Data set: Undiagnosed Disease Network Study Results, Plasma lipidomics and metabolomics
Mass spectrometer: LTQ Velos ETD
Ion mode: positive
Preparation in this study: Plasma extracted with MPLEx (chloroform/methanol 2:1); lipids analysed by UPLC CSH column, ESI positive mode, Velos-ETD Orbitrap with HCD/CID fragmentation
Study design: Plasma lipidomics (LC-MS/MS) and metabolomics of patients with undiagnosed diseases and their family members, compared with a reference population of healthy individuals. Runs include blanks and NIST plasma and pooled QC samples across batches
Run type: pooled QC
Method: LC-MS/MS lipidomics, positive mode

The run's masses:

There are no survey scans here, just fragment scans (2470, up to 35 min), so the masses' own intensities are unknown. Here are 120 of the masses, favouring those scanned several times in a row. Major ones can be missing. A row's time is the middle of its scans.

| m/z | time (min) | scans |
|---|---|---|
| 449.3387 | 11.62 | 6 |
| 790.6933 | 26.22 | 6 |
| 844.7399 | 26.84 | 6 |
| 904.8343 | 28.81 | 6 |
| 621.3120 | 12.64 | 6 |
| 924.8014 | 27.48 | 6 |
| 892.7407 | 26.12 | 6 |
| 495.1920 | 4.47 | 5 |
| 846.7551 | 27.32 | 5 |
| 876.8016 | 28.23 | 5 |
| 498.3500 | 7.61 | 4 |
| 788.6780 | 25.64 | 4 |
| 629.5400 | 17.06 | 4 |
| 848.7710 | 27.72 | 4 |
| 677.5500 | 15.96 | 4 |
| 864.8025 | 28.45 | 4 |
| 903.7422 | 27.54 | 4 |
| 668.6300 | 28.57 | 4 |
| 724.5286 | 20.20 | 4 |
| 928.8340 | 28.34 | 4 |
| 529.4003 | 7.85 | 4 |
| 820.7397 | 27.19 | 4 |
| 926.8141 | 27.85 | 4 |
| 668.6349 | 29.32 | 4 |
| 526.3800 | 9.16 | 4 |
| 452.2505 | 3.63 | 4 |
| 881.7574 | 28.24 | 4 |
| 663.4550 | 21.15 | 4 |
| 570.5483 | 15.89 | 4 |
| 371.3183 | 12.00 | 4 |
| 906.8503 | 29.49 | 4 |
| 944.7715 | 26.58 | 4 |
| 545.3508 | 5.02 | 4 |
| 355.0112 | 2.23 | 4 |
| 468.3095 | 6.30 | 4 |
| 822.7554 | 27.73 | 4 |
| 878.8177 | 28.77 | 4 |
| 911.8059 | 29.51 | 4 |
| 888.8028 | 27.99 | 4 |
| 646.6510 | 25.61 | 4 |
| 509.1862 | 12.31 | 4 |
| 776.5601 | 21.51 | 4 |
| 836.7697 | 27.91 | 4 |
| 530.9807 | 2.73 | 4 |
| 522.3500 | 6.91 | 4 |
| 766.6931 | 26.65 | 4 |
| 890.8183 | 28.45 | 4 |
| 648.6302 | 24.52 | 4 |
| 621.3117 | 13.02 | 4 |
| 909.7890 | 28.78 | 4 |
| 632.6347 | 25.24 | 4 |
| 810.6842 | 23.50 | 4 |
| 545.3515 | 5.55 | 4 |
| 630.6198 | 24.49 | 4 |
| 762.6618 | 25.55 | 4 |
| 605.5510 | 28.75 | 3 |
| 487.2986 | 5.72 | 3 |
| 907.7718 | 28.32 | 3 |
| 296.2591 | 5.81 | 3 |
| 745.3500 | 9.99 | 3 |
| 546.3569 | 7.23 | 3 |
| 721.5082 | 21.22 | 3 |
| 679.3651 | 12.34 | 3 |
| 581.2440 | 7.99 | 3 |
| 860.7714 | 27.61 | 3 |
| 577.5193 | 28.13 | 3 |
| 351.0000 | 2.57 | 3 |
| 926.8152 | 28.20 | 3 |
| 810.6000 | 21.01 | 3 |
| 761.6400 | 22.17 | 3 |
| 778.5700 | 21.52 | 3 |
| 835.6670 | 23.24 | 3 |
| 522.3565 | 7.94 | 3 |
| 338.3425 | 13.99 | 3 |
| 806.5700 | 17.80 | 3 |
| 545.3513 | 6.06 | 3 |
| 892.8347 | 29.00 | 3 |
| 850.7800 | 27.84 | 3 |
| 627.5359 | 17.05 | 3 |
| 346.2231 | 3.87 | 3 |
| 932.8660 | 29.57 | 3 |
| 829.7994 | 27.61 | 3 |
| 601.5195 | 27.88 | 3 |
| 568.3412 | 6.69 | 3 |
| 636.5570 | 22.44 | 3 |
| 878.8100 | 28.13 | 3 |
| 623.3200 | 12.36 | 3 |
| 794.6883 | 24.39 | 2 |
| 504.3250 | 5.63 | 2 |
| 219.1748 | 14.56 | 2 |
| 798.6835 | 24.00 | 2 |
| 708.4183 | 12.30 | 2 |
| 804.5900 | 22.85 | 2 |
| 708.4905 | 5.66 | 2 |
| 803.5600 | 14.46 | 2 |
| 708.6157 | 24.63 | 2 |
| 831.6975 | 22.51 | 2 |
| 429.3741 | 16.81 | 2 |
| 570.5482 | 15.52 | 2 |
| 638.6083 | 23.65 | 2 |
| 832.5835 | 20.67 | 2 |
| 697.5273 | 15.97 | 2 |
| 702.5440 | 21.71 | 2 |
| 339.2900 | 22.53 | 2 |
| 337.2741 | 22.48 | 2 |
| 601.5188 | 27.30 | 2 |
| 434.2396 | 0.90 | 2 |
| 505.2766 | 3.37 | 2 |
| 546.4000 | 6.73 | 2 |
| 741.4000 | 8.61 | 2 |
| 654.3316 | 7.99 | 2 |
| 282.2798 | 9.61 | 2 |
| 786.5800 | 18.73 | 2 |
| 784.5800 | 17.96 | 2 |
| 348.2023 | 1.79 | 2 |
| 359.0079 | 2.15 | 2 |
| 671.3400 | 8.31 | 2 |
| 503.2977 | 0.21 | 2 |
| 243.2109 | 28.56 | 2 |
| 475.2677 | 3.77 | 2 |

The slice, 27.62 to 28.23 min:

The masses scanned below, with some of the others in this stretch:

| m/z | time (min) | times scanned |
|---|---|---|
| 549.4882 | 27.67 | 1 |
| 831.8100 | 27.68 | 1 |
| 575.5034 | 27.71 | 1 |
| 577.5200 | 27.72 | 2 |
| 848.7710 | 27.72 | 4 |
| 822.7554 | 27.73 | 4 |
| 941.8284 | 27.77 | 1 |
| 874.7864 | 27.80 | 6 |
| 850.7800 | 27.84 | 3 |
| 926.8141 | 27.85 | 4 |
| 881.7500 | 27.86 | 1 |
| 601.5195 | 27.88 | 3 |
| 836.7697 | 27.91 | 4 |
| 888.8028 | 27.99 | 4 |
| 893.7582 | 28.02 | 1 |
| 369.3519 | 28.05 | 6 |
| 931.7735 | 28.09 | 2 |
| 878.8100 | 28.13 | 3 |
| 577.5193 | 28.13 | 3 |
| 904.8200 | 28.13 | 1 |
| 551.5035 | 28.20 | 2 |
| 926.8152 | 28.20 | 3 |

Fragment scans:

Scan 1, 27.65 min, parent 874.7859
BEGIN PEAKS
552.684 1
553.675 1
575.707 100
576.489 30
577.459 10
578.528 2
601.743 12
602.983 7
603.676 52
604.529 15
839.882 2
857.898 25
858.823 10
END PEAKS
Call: Ion formula probably C55H104NO6+.

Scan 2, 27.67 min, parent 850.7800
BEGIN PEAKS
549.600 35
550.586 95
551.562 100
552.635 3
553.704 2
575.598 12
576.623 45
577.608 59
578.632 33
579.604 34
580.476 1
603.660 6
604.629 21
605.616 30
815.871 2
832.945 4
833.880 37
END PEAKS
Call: Ion formula probably C53H102NO6+. What was isolated is the M+2 isotope of that ion.

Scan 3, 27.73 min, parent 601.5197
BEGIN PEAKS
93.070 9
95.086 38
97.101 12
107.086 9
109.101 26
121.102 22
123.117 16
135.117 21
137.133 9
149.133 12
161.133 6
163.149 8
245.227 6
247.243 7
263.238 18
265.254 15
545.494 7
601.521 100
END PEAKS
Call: Ion formula probably C39H69O4+. Confidence 0.85.
Peaks:
m/z 601.521 precursor
m/z 545.494 C36H65O3+ loss of C3H4O
m/z 265.254 C18H33O+
m/z 263.238 C18H31O+
m/z 247.243 C18H31+
m/z 245.227 C18H29+
m/z 163.149 C12H19+
m/z 161.133 C12H17+
m/z 149.133 C11H17+
m/z 137.133 C10H17+
m/z 135.117 C10H15+
m/z 123.117 C9H15+
m/z 121.102 C9H13+
m/z 109.101 C8H13+
m/z 107.086 C8H11+
m/z 97.101 C7H13+
m/z 95.086 C7H11+
m/z 93.070 C7H9+

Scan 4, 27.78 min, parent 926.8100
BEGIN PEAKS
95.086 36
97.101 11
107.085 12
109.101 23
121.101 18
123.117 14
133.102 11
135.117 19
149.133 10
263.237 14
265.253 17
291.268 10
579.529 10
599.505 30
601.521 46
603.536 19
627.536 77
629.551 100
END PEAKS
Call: Ion formula probably C59H106NO6+.

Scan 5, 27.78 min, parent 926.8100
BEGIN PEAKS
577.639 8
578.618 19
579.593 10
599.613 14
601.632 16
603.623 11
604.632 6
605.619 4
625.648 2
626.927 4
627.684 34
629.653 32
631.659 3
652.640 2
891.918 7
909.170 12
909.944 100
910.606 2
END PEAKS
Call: Ion formula probably C59H106NO6+. What was isolated is the M+2 isotope of that ion.

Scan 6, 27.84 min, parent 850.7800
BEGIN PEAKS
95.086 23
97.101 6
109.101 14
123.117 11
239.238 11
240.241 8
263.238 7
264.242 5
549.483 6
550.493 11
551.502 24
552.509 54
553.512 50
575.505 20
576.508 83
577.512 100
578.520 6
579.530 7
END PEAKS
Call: Ion formula C53H102NO6+; adduct and structure open. What was isolated is the M+2 isotope of that ion.

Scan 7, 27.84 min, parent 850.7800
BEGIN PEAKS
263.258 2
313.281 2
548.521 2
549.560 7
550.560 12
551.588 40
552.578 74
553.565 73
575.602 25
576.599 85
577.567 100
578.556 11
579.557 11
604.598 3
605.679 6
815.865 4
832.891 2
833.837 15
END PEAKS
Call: Ion formula probably C53H102NO6+. What was isolated is the M+2 isotope of that ion.

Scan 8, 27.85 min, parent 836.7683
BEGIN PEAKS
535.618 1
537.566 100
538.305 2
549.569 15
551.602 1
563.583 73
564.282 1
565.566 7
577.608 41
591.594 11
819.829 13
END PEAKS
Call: Ion formula C52H102NO6+; adduct and structure open. A better scan would help confirm this.

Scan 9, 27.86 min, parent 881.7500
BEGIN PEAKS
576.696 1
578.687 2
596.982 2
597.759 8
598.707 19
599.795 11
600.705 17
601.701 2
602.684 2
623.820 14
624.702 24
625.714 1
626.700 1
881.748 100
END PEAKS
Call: Ion formula C55H100NaO6+; adduct and structure open. What was isolated is the M+2 isotope of that ion.

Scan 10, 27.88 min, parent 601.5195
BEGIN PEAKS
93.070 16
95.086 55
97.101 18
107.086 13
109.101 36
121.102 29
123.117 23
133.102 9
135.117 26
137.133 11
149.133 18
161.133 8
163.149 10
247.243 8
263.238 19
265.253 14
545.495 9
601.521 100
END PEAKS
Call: Ion formula probably C39H69O4+. Confidence 0.85.
Peaks:
m/z 601.521 precursor
m/z 545.495 C36H65O3+ loss of C3H4O
m/z 265.253 C18H33O+
m/z 263.238 C18H31O+
m/z 247.243 C18H31+
m/z 163.149 C12H19+
m/z 161.133 C12H17+
m/z 149.133 C11H17+
m/z 137.133 C10H17+
m/z 135.117 C10H15+
m/z 133.102 C10H13+
m/z 123.117 C9H15+
m/z 121.102 C9H13+
m/z 109.101 C8H13+
m/z 107.086 C8H11+
m/z 97.101 C7H13+
m/z 95.086 C7H11+
m/z 93.070 C7H9+

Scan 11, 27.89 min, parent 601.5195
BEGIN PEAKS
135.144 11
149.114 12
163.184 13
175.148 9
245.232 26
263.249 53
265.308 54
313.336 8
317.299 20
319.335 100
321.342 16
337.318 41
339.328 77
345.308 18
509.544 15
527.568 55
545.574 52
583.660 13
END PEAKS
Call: Ion formula probably C39H69O4+.

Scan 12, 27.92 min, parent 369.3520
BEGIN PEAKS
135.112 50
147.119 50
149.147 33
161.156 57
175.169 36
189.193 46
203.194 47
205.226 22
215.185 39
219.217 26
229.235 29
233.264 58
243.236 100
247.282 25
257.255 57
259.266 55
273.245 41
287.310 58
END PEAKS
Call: Ion formula C27H45+; adduct and structure open. A better scan would help confirm this. Some main peaks are unassigned, so the spectrum may be mixed.

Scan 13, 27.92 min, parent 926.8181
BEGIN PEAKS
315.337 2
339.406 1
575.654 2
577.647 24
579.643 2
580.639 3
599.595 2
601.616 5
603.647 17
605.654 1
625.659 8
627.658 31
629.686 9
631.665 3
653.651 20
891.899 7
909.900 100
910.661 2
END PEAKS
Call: Ion formula C59H108NO6+; adduct and structure open. A better scan would help confirm this. Some main peaks are unassigned, so the spectrum may be mixed.

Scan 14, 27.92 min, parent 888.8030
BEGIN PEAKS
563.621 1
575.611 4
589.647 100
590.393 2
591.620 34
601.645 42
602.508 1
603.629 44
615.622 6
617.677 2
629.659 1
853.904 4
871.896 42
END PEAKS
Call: Ion formula probably C56H106NO6+.

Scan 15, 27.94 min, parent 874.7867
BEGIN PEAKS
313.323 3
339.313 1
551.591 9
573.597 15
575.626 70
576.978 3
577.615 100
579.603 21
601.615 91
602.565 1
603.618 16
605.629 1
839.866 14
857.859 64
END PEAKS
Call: Ion formula probably C55H104NO6+. Confidence 0.64.
Peaks:
m/z 573.597 C40H77O+

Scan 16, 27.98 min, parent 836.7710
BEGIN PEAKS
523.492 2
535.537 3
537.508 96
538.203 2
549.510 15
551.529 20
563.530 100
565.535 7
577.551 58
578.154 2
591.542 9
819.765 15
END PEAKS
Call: Ion formula C52H102NO6+; adduct and structure open. A better scan would help confirm this.

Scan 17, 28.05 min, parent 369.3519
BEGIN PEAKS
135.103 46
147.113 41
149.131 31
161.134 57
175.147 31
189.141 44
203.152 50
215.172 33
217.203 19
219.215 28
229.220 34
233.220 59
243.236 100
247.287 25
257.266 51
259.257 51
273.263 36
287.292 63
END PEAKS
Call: Ion formula probably C27H45+. A better scan would help confirm this. Some main peaks are unassigned, so the spectrum may be mixed.

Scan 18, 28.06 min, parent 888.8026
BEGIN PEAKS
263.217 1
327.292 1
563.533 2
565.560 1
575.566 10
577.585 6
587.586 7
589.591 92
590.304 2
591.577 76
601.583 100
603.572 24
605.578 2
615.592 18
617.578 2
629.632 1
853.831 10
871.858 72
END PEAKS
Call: Ion formula C56H106NO6+; adduct and structure open. Confidence 0.94. Class: Glycerolipids. A better scan would help confirm this.
Peaks:
m/z 615.592 C38H79O5+
m/z 603.572 C40H75O3+
m/z 601.583 C40H75NO2+•
m/z 589.591 C40H77O2+

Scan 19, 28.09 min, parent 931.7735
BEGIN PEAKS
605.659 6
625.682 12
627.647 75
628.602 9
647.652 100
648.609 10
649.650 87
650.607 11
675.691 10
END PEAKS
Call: Ion C59H104NaO6+, likely [M+Na]+ of C59H104O6; structure open. Confidence 0.90. Class: Glycerolipids. A better scan would help confirm this.
Peaks:
m/z 649.650 C43H85O3+
m/z 647.652 C47H83+
m/z 627.647 C44H83O+
m/z 605.659 C42H85O+

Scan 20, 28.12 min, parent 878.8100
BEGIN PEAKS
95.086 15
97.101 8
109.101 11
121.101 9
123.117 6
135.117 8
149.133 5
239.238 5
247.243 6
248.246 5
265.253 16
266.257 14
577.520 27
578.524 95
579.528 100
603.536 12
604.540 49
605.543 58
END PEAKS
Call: Ion formula probably C55H106NO6+. What was isolated is the M+2 isotope of that ion.

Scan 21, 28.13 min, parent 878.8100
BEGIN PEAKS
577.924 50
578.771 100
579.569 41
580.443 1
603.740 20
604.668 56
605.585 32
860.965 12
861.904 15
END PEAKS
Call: Ion formula probably C55H106NO6+. What was isolated is the M+2 isotope of that ion.

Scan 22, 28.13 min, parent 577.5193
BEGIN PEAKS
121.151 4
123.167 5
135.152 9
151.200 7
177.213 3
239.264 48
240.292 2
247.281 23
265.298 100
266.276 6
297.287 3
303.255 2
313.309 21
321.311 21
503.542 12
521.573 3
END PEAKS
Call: Ion formula C37H69O4+; adduct and structure open. A better scan would help confirm this.

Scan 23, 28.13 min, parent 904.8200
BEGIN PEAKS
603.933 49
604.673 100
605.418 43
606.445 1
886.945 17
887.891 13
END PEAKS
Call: Ion formula probably C57H108NO6+. What was isolated is the M+2 isotope of that ion.

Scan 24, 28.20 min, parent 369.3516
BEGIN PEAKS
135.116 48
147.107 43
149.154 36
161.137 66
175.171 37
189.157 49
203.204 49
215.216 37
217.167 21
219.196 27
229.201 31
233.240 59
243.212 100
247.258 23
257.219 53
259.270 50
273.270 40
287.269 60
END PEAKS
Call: Ion formula probably C27H45+. Some main peaks are unassigned, so the spectrum may be mixed.

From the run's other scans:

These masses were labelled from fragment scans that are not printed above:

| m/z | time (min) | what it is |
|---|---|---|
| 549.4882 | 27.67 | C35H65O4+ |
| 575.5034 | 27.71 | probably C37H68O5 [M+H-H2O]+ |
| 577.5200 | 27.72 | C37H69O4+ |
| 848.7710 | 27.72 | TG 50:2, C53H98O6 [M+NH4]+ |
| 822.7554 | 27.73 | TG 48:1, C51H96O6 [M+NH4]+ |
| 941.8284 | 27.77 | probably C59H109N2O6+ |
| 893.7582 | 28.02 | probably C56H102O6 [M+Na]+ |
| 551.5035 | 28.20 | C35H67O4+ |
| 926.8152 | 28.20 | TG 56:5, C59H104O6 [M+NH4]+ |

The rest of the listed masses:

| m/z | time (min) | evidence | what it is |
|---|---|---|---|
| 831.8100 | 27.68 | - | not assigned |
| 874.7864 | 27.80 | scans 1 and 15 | tentatively C55H104NO6+ |
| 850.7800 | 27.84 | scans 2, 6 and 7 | perhaps an isotope peak of C53H102NO6+ |
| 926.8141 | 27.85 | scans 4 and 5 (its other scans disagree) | perhaps an isotope peak of C59H106NO6+ |
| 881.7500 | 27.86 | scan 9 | perhaps an isotope peak of C55H100NaO6+ |
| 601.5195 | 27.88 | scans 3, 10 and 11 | tentatively C39H69O4+ |
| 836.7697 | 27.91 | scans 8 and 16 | probably C52H102NO6+ |
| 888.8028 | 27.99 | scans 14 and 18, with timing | probably [M+NH4]+ of the molecule that gives 893.7582 (C56H102O6) |
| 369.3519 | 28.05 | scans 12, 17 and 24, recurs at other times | probably C27H45+ (the spectrum may be mixed) (perhaps background, or a peak's tail) |
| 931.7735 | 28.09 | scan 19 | probably C59H104O6 [M+Na]+ |
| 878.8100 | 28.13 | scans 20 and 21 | perhaps an isotope peak of C55H106NO6+ |
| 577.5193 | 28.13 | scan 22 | probably C37H69O4+ |
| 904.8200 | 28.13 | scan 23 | perhaps an isotope peak of C57H108NO6+ |

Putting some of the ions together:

- At 28.02 min, 2 masses probably come from one molecule, C56H102O6: 893.7582 [M+Na]+ and 888.8028 [M+NH4]+.